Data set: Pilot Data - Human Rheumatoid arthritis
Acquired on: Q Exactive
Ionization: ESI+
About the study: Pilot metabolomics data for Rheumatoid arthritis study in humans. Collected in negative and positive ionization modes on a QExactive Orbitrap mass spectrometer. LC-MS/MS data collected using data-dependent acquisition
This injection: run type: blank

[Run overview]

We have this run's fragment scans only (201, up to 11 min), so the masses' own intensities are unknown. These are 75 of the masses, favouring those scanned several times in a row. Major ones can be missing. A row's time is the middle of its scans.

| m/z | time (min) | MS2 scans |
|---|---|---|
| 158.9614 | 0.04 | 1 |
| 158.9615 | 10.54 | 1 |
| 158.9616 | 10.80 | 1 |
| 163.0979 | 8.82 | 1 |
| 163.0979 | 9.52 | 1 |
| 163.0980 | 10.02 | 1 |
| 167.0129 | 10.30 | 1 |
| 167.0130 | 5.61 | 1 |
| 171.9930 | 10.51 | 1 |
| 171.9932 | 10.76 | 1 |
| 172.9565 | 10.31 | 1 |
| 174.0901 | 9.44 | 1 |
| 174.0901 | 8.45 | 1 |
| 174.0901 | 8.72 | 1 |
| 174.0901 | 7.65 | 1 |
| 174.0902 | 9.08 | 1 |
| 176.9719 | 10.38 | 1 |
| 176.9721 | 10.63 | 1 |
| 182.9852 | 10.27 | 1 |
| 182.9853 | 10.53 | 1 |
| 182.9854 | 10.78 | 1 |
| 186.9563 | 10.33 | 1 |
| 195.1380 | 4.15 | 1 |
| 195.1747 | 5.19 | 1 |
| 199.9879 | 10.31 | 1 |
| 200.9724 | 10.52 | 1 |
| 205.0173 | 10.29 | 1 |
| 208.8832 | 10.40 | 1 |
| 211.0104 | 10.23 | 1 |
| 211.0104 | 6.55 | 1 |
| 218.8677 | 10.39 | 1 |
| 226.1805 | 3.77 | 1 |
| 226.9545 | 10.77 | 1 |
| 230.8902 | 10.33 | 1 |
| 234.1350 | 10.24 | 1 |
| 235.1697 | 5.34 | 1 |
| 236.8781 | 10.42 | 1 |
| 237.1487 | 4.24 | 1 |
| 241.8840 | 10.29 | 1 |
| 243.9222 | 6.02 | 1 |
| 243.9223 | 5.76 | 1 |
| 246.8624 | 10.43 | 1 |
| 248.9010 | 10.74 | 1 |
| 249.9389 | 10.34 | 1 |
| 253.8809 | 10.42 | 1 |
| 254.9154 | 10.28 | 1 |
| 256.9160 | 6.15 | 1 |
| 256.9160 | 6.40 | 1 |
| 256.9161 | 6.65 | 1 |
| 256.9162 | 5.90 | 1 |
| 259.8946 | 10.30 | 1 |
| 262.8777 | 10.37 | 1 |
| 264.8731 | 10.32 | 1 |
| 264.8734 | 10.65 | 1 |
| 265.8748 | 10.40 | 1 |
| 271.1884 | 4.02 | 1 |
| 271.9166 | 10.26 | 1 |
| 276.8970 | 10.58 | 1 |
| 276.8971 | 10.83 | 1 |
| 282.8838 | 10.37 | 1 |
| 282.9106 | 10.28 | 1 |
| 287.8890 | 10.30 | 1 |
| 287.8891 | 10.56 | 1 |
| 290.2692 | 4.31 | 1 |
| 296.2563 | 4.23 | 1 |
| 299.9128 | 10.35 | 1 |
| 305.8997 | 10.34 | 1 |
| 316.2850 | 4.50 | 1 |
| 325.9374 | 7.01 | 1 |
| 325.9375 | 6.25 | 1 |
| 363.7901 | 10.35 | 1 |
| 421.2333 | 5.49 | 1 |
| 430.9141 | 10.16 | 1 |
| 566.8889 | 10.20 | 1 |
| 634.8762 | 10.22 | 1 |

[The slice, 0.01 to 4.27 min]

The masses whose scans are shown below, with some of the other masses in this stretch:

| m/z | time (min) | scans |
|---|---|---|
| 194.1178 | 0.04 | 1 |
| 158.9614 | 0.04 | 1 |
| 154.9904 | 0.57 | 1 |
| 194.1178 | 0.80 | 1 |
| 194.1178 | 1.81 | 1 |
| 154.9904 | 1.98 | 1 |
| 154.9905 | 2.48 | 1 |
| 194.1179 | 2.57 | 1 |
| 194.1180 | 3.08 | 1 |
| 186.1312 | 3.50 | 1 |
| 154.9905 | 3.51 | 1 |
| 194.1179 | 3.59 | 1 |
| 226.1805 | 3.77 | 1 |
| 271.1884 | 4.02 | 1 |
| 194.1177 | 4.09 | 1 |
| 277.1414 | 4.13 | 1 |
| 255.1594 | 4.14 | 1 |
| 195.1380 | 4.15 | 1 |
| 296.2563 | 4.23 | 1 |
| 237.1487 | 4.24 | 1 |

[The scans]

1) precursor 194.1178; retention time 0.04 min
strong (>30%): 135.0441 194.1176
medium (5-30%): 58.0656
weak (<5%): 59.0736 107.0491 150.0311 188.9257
Tentatively (4-carboxyphenyl)methyl-trimethylazanium, C[N+](C)(C)Cc1ccc(C(=O)O)cc1 (C11H16NO2, [M]+).
Fragment ions: 58.0656: C3H8N+ | 135.0441: C8H7O2+ loss of C3H9N | 194.1176: C11H16NO2+ (precursor)
Candidates for C11H16NO2 [M]+, with the chance of each: (4-carboxyphenyl)methyl-trimethylazanium, C[N+](C)(C)Cc1ccc(C(=O)O)cc1 0.58 | (3-carboxyphenyl)methyl-trimethylazanium, C[N+](C)(C)Cc1cccc(C(=O)O)c1 0.06 | none of these 0.36

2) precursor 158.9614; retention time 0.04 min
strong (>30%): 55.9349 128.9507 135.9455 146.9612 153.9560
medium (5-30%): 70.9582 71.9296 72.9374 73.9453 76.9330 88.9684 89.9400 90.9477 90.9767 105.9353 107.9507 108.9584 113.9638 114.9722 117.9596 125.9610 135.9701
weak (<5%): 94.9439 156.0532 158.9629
Reads as salt cluster ion.

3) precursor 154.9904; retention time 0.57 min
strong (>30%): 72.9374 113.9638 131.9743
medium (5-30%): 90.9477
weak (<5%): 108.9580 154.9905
Reads as inorganic or metal-containing ion.

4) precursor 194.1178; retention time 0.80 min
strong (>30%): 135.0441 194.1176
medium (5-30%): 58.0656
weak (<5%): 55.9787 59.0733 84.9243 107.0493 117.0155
Tentatively (4-carboxyphenyl)methyl-trimethylazanium, C[N+](C)(C)Cc1ccc(C(=O)O)cc1 (C11H16NO2, [M]+).
Fragment ions: 58.0656: C3H8N+ | 135.0441: C8H7O2+ loss of C3H9N | 194.1176: C11H16NO2+ (precursor)
Candidates for C11H16NO2 [M]+, with the chance of each: (4-carboxyphenyl)methyl-trimethylazanium, C[N+](C)(C)Cc1ccc(C(=O)O)cc1 0.58 | (3-carboxyphenyl)methyl-trimethylazanium, C[N+](C)(C)Cc1cccc(C(=O)O)c1 0.06 | none of these 0.36

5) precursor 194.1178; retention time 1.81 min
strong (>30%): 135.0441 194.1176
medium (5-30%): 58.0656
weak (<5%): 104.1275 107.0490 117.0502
Tentatively (4-carboxyphenyl)methyl-trimethylazanium, C[N+](C)(C)Cc1ccc(C(=O)O)cc1 (C11H16NO2, [M]+).
Fragment ions: 58.0656: C3H8N+ | 107.0490: C7H7O+ loss of C4H9NO | 135.0441: C8H7O2+ loss of C3H9N | 194.1176: C11H16NO2+ (precursor)
Candidates for C11H16NO2 [M]+, with the chance of each: (4-carboxyphenyl)methyl-trimethylazanium, C[N+](C)(C)Cc1ccc(C(=O)O)cc1 0.58 | (3-carboxyphenyl)methyl-trimethylazanium, C[N+](C)(C)Cc1cccc(C(=O)O)c1 0.06 | none of these 0.36

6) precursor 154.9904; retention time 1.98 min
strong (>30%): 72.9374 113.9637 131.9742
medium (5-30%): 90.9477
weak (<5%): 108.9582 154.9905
Reads as inorganic or metal-containing ion.

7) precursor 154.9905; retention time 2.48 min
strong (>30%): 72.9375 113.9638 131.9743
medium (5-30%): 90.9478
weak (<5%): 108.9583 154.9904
Reads as inorganic or metal-containing ion.

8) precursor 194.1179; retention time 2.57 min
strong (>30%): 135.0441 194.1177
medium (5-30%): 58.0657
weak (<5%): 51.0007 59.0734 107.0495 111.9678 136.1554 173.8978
Tentatively (4-carboxyphenyl)methyl-trimethylazanium, C[N+](C)(C)Cc1ccc(C(=O)O)cc1 (C11H16NO2, [M]+).
Fragment ions: 58.0657: C3H8N+ | 135.0441: C8H7O2+ loss of C3H9N | 194.1177: C11H16NO2+ (precursor)
Candidates for C11H16NO2 [M]+, with the chance of each: (4-carboxyphenyl)methyl-trimethylazanium, C[N+](C)(C)Cc1ccc(C(=O)O)cc1 0.58 | (3-carboxyphenyl)methyl-trimethylazanium, C[N+](C)(C)Cc1cccc(C(=O)O)c1 0.06 | none of these 0.36

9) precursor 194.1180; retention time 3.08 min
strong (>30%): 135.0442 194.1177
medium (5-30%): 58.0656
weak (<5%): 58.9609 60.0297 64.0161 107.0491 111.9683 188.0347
Tentatively (4-carboxyphenyl)methyl-trimethylazanium, C[N+](C)(C)Cc1ccc(C(=O)O)cc1 (C11H16NO2, [M]+).
Fragment ions: 58.0656: C3H8N+ | 135.0442: C8H7O2+ loss of C3H9N | 194.1177: C11H16NO2+ (precursor)
Candidates for C11H16NO2 [M]+, with the chance of each: (4-carboxyphenyl)methyl-trimethylazanium, C[N+](C)(C)Cc1ccc(C(=O)O)cc1 0.58 | (3-carboxyphenyl)methyl-trimethylazanium, C[N+](C)(C)Cc1cccc(C(=O)O)c1 0.06 | none of these 0.36

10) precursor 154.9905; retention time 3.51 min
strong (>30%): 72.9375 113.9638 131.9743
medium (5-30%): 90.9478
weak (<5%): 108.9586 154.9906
Reads as inorganic or metal-containing ion.

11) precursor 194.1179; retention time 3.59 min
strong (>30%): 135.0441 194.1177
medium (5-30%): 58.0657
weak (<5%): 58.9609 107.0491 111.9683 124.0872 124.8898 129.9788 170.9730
Tentatively (4-carboxyphenyl)methyl-trimethylazanium, C[N+](C)(C)Cc1ccc(C(=O)O)cc1 (C11H16NO2, [M]+).
Fragment ions: 58.0657: C3H8N+ | 107.0491: C7H7O+ loss of C4H9NO | 135.0441: C8H7O2+ loss of C3H9N | 194.1177: C11H16NO2+ (precursor)
Candidates for C11H16NO2 [M]+, with the chance of each: (4-carboxyphenyl)methyl-trimethylazanium, C[N+](C)(C)Cc1ccc(C(=O)O)cc1 0.58 | (3-carboxyphenyl)methyl-trimethylazanium, C[N+](C)(C)Cc1cccc(C(=O)O)c1 0.06 | none of these 0.36

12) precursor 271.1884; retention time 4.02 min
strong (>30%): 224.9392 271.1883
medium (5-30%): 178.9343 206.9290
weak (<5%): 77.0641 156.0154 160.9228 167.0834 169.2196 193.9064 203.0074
Reads as inorganic or metal-containing ion.

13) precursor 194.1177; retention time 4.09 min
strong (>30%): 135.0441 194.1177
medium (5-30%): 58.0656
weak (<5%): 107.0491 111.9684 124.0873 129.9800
Tentatively (4-carboxyphenyl)methyl-trimethylazanium, C[N+](C)(C)Cc1ccc(C(=O)O)cc1 (C11H16NO2, [M]+).
Fragment ions: 58.0656: C3H8N+ | 135.0441: C8H7O2+ loss of C3H9N | 194.1177: C11H16NO2+ (precursor)
Candidates for C11H16NO2 [M]+, with the chance of each: (4-carboxyphenyl)methyl-trimethylazanium, C[N+](C)(C)Cc1ccc(C(=O)O)cc1 0.58 | (3-carboxyphenyl)methyl-trimethylazanium, C[N+](C)(C)Cc1cccc(C(=O)O)c1 0.06 | none of these 0.36

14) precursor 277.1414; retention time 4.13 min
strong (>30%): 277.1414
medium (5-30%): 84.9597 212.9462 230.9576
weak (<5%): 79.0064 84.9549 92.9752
Ion formula C14H22NaO4+; adduct and structure open. Another ion of the same compound would help confirm this.

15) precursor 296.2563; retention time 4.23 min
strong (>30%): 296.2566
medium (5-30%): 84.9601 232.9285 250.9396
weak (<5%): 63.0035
Reads as inorganic or metal-containing ion.

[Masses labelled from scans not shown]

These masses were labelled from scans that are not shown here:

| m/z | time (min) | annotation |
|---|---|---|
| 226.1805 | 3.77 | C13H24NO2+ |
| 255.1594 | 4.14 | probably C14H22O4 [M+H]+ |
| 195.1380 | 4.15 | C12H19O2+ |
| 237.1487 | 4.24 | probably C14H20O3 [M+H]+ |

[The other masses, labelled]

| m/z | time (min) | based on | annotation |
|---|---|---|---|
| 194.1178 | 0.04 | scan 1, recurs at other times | tentatively (4-carboxyphenyl)methyl-trimethylazanium, C11H16NO2 [M]+, usually a lab contaminant (perhaps background, or a peak's tail) |
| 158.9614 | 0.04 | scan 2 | probably a salt cluster ion |
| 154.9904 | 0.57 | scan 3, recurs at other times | probably an inorganic or metal-containing ion (perhaps background, or a peak's tail) |
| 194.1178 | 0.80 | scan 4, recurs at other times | tentatively (4-carboxyphenyl)methyl-trimethylazanium, C11H16NO2 [M]+, usually a lab contaminant (perhaps background, or a peak's tail) |
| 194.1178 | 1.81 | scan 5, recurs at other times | tentatively (4-carboxyphenyl)methyl-trimethylazanium, C11H16NO2 [M]+, usually a lab contaminant (perhaps background, or a peak's tail) |
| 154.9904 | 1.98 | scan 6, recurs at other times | probably an inorganic or metal-containing ion (perhaps background, or a peak's tail) |
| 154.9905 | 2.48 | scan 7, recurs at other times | probably an inorganic or metal-containing ion (perhaps background, or a peak's tail) |
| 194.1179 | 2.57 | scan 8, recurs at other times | tentatively (4-carboxyphenyl)methyl-trimethylazanium, C11H16NO2 [M]+, usually a lab contaminant (perhaps background, or a peak's tail) |
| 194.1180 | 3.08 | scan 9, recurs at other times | tentatively (4-carboxyphenyl)methyl-trimethylazanium, C11H16NO2 [M]+, usually a lab contaminant (perhaps background, or a peak's tail) |
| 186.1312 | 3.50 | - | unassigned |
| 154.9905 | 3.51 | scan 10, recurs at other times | probably an inorganic or metal-containing ion (perhaps background, or a peak's tail) |
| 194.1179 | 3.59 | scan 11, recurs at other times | tentatively (4-carboxyphenyl)methyl-trimethylazanium, C11H16NO2 [M]+, usually a lab contaminant (perhaps background, or a peak's tail) |
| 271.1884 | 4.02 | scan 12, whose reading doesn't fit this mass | unassigned |
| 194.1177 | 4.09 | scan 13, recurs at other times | tentatively (4-carboxyphenyl)methyl-trimethylazanium, C11H16NO2 [M]+, usually a lab contaminant (perhaps background, or a peak's tail) |
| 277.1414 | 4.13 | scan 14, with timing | probably [M+Na]+ of the molecule that gives 255.1594 (C14H22O4) |
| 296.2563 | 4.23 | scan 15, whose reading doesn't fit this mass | unassigned |

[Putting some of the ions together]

- At 4.14 min, 2 masses probably come from one molecule, C14H22O4: 255.1594 [M+H]+ and 277.1414 [M+Na]+.